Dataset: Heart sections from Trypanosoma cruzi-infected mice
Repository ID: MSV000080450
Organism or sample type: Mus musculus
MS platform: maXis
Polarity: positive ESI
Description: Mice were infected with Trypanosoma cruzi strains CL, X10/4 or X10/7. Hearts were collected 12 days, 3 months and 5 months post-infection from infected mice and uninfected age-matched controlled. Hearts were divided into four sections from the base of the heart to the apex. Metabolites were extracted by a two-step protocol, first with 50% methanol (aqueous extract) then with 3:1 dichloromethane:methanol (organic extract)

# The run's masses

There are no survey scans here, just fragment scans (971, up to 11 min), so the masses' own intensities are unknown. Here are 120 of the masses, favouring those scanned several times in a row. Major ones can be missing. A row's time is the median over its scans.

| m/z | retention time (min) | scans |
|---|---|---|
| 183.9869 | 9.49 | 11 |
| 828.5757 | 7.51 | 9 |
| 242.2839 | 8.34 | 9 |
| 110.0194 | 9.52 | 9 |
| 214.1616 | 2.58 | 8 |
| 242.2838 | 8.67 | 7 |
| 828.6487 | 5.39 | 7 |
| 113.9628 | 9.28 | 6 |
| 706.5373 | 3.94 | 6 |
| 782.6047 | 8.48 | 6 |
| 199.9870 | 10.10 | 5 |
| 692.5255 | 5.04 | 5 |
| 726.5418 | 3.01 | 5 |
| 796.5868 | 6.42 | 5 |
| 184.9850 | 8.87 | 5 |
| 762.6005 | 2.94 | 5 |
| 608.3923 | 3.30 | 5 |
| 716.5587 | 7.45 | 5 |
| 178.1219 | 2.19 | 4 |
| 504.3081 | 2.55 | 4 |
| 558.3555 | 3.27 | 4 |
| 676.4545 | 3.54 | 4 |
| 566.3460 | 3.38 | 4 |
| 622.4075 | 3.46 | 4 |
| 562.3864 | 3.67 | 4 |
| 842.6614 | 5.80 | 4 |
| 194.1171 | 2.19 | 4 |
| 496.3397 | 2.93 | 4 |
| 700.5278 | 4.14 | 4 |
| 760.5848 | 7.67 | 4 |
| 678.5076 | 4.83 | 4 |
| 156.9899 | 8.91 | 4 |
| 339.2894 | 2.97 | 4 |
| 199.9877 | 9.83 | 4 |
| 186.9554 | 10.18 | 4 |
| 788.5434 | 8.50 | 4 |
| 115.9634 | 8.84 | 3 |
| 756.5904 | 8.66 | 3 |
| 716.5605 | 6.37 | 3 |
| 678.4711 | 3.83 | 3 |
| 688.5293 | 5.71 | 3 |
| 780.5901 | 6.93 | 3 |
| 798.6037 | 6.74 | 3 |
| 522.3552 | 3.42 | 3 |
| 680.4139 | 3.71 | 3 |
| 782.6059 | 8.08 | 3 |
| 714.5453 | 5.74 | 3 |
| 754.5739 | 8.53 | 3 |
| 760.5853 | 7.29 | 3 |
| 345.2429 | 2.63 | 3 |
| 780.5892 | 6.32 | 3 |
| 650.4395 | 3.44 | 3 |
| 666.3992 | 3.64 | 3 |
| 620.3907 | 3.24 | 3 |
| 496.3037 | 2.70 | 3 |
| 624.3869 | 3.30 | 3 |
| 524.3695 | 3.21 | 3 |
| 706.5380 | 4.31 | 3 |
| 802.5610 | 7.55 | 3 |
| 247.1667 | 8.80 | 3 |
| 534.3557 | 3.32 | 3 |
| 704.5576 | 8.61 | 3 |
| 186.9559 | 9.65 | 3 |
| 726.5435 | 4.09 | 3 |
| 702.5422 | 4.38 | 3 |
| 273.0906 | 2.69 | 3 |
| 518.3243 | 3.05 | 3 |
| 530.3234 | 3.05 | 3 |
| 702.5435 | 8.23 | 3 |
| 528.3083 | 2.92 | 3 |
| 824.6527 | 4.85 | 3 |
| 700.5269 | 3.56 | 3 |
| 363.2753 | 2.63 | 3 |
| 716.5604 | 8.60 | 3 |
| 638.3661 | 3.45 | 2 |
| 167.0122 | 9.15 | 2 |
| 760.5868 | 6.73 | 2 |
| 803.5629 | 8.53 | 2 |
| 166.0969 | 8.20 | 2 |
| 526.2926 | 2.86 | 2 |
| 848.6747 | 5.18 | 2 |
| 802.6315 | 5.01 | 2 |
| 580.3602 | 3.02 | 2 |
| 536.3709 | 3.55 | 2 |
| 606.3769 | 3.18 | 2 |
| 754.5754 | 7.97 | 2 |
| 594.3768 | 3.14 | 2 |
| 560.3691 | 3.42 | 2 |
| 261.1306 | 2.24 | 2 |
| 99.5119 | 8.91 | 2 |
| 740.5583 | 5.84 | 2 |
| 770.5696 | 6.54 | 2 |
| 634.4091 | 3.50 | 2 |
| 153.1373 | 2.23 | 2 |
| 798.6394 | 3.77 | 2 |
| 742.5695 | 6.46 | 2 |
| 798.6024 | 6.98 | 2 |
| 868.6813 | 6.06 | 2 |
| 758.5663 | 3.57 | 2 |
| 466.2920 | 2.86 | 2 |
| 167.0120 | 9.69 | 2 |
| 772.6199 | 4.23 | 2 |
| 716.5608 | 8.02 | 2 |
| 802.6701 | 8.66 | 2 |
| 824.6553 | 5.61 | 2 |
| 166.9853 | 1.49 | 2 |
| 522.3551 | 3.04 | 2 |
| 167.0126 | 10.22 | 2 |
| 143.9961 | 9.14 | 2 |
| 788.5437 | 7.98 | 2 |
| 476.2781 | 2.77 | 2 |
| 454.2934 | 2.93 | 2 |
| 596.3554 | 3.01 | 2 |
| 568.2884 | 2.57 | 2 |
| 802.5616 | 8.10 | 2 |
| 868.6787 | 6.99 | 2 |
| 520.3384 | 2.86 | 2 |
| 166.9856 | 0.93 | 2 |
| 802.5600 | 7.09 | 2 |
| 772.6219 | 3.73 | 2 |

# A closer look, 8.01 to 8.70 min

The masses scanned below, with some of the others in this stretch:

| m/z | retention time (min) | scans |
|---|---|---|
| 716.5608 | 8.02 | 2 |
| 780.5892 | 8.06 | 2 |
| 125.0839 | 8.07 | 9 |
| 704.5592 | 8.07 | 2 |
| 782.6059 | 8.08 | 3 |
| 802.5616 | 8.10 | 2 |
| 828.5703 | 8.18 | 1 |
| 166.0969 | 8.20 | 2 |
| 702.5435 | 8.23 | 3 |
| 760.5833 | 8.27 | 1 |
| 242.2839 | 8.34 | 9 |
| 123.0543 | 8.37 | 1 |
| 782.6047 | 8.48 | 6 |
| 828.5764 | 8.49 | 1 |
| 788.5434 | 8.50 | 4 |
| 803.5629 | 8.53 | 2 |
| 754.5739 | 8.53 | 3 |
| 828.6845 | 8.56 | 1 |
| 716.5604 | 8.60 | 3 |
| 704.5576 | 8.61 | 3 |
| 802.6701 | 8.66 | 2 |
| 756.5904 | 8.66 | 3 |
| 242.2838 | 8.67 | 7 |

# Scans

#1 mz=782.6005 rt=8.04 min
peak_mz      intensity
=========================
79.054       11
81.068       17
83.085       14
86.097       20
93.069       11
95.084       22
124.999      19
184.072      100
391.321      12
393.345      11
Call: Ion formula probably C45H85NO7P+. A better scan would help confirm this.
Assigned peaks:
- 79.054 C6H7+
- 81.068 C6H9+
- 83.085 C6H11+
- 86.097 C5H12N+
- 93.069 C7H9+
- 95.084 C7H11+
- 393.345 C22H50O3P+

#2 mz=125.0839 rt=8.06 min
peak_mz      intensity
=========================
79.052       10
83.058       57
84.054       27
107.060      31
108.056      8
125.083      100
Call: Neutral losses: NH3 to 108.056. Formula: undetermined. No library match.

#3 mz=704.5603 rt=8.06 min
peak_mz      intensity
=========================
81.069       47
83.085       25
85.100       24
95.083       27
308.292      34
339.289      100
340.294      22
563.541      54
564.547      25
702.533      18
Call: The ion is C39H79NO7P+. Class: Glycerophospholipids.
Assigned peaks:
- 81.069 C6H9+
- 83.085 C6H11+
- 85.100 C6H13+
- 308.292 C20H38NO+

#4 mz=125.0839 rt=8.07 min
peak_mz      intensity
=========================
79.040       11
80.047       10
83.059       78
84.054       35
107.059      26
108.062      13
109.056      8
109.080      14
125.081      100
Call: Formula: undetermined. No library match.

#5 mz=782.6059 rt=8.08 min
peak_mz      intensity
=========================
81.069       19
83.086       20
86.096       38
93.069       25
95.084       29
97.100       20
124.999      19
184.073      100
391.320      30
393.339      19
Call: Ion formula probably C45H85NO7P+.
Assigned peaks:
- 81.069 C6H9+
- 83.086 C6H11+
- 86.096 C5H12N+
- 93.069 C7H9+
- 95.084 C7H11+
- 97.100 C7H13+

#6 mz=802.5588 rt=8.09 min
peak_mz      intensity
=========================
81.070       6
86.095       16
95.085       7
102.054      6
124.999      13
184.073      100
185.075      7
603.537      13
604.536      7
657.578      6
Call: Fragments with one fitting formula: 102.054 C4H8NO2+, 95.085 C7H11+, 86.095 C5H12N+, 81.070 C6H9+. Formula: undetermined. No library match.

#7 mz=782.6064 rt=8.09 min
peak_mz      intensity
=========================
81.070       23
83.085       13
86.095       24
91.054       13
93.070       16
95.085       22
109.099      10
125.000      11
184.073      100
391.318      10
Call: Ion formula probably C45H85NO7P+. A better scan would help confirm this.
Assigned peaks:
- 81.070 C6H9+
- 83.085 C6H11+
- 86.095 C5H12N+
- 91.054 C7H7+
- 93.070 C7H9+
- 95.085 C7H11+
- 391.318 C25H43O3+

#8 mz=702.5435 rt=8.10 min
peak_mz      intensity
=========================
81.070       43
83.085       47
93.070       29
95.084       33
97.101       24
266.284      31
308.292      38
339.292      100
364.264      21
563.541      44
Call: The ion is C39H77NO7P+.
Assigned peaks:
- 81.070 C6H9+
- 83.085 C6H11+
- 93.070 C7H9+
- 95.084 C7H11+
- 97.101 C7H13+
- 266.284 C18H36N+
- 308.292 C20H38NO+
- 339.292 C24H37N+•

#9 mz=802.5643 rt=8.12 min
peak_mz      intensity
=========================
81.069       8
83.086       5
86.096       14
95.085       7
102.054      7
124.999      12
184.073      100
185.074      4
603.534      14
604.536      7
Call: Fragments with one fitting formula: 102.054 C4H8NO2+, 95.085 C7H11+, 86.096 C5H12N+, 81.069 C6H9+. Formula: undetermined. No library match.

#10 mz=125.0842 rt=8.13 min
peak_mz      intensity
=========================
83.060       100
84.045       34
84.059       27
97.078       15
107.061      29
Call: Fragments with one fitting formula: 84.045 C4H6NO+. Formula: undetermined. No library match.

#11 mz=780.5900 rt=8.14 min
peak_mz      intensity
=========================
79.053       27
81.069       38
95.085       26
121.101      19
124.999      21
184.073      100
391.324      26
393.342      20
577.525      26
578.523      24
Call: Ion formula probably C45H83NO7P+. Class: Glycerophospholipids.
Assigned peaks:
- 79.053 C6H7+
- 81.069 C6H9+
- 95.085 C7H11+
- 121.101 C9H13+
- 577.525 C34H74O4P+

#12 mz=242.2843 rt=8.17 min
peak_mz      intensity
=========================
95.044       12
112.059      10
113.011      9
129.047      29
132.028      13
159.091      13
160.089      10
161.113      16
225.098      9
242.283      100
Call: Ion formula probably C16H36N+.

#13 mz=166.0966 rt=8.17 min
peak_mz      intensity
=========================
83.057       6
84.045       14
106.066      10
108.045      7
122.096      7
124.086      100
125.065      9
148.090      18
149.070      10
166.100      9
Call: Likely formula C8H11N3O ([M+H]+, ion C8H12N3O+). Class: Organonitrogen compounds.
Assigned peaks:
- 108.045 C6H6NO+ (C2H6N2 lost)
- 124.086 C6H10N3+ (C2H2O lost)
- 149.070 C8H9N2O+ (NH3 lost)
Possible structures for C8H11N3O [M+H]+ (probability):
- 0.05 N-(4,6-dimethylpyrimidin-2-yl)acetamide, CC(=O)Nc1nc(C)cc(C)n1
- 0.05 N-(2,5-dimethylpyrimidin-4-yl)acetamide, CC(=O)Nc1nc(C)ncc1C (in silico)
- 0.90 none of these

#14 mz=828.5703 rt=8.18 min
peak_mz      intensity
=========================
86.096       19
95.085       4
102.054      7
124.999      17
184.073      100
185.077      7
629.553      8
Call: Ion formula probably C43H84NNaO10P+. Another ion of the same compound would help confirm this.
Assigned peaks:
- 86.096 C5H12N+
- 95.085 C7H11+
- 102.054 C4H8NO2+

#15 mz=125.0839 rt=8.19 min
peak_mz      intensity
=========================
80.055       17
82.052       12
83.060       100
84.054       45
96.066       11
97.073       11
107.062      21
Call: Formula: undetermined. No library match.

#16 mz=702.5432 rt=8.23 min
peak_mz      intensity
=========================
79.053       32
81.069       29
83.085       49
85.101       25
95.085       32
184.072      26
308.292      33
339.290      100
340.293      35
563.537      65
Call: The ion is C39H77NO7P+. Class: Glycerophospholipids.
Assigned peaks:
- 79.053 C6H7+
- 81.069 C6H9+
- 83.085 C6H11+
- 85.101 C6H13+
- 95.085 C7H11+
- 308.292 C20H38NO+
- 339.290 C24H37N+•
- 563.537 C37H71O3+

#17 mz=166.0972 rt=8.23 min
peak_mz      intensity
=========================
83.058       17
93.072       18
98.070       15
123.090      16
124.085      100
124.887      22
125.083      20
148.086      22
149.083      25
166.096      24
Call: Likely formula C8H11N3O ([M+H]+, ion C8H12N3O+). Some main peaks are unassigned, so the spectrum may be mixed.

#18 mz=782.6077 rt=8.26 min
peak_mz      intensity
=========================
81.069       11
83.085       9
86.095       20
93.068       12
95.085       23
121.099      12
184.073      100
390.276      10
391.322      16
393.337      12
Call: Probably PE O-40:4, C45H84NO7P, as [M+H]+. A better scan would help confirm this.
Assigned peaks:
- 81.069 C6H9+
- 83.085 C6H11+
- 86.095 C5H12N+
- 95.085 C7H11+
- 391.322 C28H41N+•
- 393.337 C28H43N+•

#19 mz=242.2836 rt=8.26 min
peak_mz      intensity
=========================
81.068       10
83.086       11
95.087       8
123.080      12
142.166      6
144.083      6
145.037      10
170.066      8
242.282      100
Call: Ion formula probably C16H36N+. A better scan would help confirm this.

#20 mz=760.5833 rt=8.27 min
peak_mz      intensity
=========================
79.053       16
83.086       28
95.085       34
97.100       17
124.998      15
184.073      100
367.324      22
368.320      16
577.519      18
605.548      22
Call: Level 3: PC 34:1 | C42H82NO8P | [M+H]+. Only the total of carbons and double bonds is known.
Assigned peaks:
- 79.053 C6H7+
- 83.086 C6H11+
- 95.085 C7H11+
- 97.100 C7H13+
- 605.548 C39H73O4+

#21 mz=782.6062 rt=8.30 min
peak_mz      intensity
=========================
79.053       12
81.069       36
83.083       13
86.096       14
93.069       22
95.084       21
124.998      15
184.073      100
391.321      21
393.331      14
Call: Ion formula probably C45H85NO7P+. Class: Glycerophospholipids.
Assigned peaks:
- 79.053 C6H7+
- 81.069 C6H9+
- 86.096 C5H12N+
- 93.069 C7H9+
- 95.084 C7H11+
- 393.331 C25H45O3+

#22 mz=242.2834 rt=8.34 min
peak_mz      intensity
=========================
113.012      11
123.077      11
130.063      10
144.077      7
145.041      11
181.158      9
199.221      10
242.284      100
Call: Ion formula probably C16H36N+.

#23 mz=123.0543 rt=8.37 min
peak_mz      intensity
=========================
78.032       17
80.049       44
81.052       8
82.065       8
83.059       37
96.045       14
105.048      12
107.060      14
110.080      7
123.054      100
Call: [M+H]+ of C6H6N2O; best candidate, uncertain: Nicotinamide, NC(=O)c1cccnc1. A better scan would help confirm this.
Assigned peaks:
- 80.049 C5H6N+ (HNCO lost)
- 96.045 C5H6NO+ (HCN lost)
- 123.054 C6H7N2O+ (precursor)
Possible structures for C6H6N2O [M+H]+ (probability):
- 0.65 Nicotinamide, NC(=O)c1cccnc1
- 0.03 Isonicotinamide, NC(=O)c1ccncc1
- 0.03 2,4-diazabicyclo[4.2.0]octa-1(6),4-dien-3-one, O=c1ncc2c([nH]1)CC2
- 0.29 none of these

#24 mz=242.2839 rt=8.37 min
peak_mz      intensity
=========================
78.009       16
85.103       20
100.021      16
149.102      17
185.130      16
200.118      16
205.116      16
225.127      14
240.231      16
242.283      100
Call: Ion formula probably C16H36N+. Some main peaks are unassigned, so the spectrum may be mixed.

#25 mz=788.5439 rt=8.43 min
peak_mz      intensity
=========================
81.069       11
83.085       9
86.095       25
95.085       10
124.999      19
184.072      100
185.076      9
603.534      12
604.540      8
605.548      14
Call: Likely formula C42H78NO10P ([M+H]+, ion C42H79NO10P+). Class: Glycerophospholipids.
Assigned peaks:
- 81.069 C6H9+
- 83.085 C6H11+
- 86.095 C5H12N+
- 95.085 C7H11+
- 603.534 C39H71O4+
- 604.540 C35H75NO4P+
- 605.548 C39H73O4+

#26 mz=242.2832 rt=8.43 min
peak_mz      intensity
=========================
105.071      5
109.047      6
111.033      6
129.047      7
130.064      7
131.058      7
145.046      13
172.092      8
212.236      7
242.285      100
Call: Ion formula probably C16H36N+.

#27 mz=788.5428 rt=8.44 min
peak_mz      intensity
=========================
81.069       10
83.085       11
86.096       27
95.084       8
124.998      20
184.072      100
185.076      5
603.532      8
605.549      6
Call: Probably PS 36:2, C42H78NO10P, as [M+H]+.
Assigned peaks:
- 81.069 C6H9+
- 83.085 C6H11+
- 86.096 C5H12N+
- 95.084 C7H11+
- 603.532 C39H71O4+
- 605.549 C39H73O4+

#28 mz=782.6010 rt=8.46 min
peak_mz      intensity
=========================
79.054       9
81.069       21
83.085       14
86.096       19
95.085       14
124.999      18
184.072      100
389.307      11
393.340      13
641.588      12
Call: Ion formula probably C45H85NO7P+. Class: Glycerophospholipids.
Assigned peaks:
- 79.054 C6H7+
- 81.069 C6H9+
- 83.085 C6H11+
- 86.096 C5H12N+
- 95.085 C7H11+
- 389.307 C28H39N+•

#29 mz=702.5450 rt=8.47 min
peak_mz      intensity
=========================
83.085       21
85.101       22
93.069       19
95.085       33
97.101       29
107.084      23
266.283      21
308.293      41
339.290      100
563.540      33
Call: The ion is C39H77NO7P+. Class: Glycerophospholipids.
Assigned peaks:
- 83.085 C6H11+
- 85.101 C6H13+
- 93.069 C7H9+
- 95.085 C7H11+
- 97.101 C7H13+
- 107.084 C8H11+
- 266.283 C18H36N+
- 308.293 C20H38NO+
- 339.290 C24H37N+•
- 563.540 C37H71O3+

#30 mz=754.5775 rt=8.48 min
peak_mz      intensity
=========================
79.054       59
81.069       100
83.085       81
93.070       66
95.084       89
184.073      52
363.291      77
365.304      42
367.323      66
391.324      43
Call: Likely formula C43H80NO7P ([M+H]+, ion C43H81NO7P+).
Assigned peaks:
- 79.054 C6H7+
- 81.069 C6H9+
- 83.085 C6H11+
- 93.070 C7H9+
- 95.084 C7H11+
- 363.291 C26H37N+•
- 365.304 C23H41O3+
- 367.323 C26H41N+•

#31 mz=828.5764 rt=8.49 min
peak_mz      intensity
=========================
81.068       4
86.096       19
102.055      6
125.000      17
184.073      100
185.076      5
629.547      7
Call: Ion formula probably C43H84NNaO10P+. Another ion of the same compound would help confirm this.
Assigned peaks:
- 86.096 C5H12N+
- 102.055 C4H8NO2+

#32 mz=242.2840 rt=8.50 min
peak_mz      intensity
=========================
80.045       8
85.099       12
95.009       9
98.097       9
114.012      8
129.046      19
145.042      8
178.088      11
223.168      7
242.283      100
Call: Ion formula probably C16H36N+.

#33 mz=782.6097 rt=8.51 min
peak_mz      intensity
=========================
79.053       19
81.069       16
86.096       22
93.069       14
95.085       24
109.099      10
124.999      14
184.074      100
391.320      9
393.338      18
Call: Probably PE O-40:4, C45H84NO7P, as [M+H]+.
Assigned peaks:
- 79.053 C6H7+
- 81.069 C6H9+
- 86.096 C5H12N+
- 93.069 C7H9+
- 95.085 C7H11+
- 393.338 C28H43N+•

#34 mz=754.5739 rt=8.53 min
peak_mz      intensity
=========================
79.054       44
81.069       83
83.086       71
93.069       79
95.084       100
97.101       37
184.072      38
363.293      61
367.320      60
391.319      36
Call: Likely formula C43H80NO7P ([M+H]+, ion C43H81NO7P+).
Assigned peaks:
- 79.054 C6H7+
- 81.069 C6H9+
- 83.086 C6H11+
- 93.069 C7H9+
- 95.084 C7H11+
- 97.101 C7H13+
- 367.320 C23H43O3+
- 391.319 C25H43O3+

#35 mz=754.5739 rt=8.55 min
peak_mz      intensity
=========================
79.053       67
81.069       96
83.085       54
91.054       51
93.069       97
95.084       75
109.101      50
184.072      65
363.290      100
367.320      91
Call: The ion is C43H81NO7P+. Class: Glycerophospholipids.
Assigned peaks:
- 79.053 C6H7+
- 81.069 C6H9+
- 83.085 C6H11+
- 91.054 C7H7+
- 93.069 C7H9+
- 95.084 C7H11+
- 109.101 C8H13+
- 363.290 C26H37N+•
- 367.320 C23H43O3+

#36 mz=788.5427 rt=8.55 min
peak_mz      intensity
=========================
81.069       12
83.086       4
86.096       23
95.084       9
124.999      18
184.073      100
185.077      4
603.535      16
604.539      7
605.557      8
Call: Probably PS 36:2, C42H78NO10P, as [M+H]+.
Assigned peaks:
- 81.069 C6H9+
- 86.096 C5H12N+
- 95.084 C7H11+
- 603.535 C39H71O4+

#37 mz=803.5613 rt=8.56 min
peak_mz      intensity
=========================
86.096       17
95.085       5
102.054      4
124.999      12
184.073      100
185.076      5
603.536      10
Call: Fragments with one fitting formula: 95.085 C7H11+, 86.096 C5H12N+. Formula: undetermined. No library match.

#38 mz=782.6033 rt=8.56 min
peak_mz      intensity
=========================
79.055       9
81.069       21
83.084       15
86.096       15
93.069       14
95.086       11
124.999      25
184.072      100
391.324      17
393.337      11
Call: Ion formula probably C45H85NO7P+. Class: Glycerophospholipids.
Assigned peaks:
- 81.069 C6H9+
- 83.084 C6H11+
- 86.096 C5H12N+
- 93.069 C7H9+
- 95.086 C7H11+

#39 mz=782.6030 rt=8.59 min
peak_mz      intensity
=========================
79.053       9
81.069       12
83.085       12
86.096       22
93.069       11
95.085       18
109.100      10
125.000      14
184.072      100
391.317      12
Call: Ion formula probably C45H85NO7P+. Class: Glycerophospholipids.
Assigned peaks:
- 79.053 C6H7+
- 81.069 C6H9+
- 83.085 C6H11+
- 86.096 C5H12N+
- 93.069 C7H9+
- 95.085 C7H11+
- 109.100 C8H13+
- 391.317 C25H43O3+

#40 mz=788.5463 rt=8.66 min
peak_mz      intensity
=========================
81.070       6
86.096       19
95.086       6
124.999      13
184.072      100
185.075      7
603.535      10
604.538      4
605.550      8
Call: Probably PS 36:2, C42H78NO10P, as [M+H]+.
Assigned peaks:
- 81.070 C6H9+
- 86.096 C5H12N+
- 95.086 C7H11+
- 603.535 C39H71O4+
- 605.550 C39H73O4+

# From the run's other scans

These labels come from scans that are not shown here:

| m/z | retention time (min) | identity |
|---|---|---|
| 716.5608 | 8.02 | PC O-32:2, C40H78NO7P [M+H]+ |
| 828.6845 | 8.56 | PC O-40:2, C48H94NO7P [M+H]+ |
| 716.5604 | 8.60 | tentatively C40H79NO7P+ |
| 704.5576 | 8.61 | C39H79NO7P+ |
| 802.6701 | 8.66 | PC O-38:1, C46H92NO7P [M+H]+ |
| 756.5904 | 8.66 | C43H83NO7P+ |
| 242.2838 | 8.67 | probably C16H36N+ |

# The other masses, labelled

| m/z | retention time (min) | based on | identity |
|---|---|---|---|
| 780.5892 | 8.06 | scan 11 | tentatively C45H83NO7P+ |
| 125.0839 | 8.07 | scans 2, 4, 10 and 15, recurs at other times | unknown (perhaps background, or a peak's tail) |
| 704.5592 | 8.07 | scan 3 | C39H79NO7P+ |
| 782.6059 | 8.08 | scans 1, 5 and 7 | tentatively C45H85NO7P+ |
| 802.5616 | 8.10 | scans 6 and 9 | unknown |
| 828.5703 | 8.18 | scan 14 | tentatively C43H84NNaO10P+ |
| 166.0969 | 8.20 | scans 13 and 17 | probably C8H11N3O [M+H]+ |
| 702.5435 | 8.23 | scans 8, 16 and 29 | C39H77NO7P+ |
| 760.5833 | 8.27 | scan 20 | PC 34:1, C42H82NO8P [M+H]+ |
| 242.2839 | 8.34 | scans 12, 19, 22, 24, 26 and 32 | tentatively C16H36N+ |
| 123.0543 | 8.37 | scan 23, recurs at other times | tentatively Nicotinamide, C6H6N2O [M+H]+ (perhaps background, or a peak's tail) |
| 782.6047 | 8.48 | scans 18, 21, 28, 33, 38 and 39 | likely PE O-40:4, C45H84NO7P [M+H]+ |
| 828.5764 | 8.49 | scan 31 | tentatively C43H84NNaO10P+ |
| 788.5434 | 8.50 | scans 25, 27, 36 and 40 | likely PS 36:2, C42H78NO10P [M+H]+ |
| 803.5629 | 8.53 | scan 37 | unknown |
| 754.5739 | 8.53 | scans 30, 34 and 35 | probably C43H80NO7P [M+H]+ |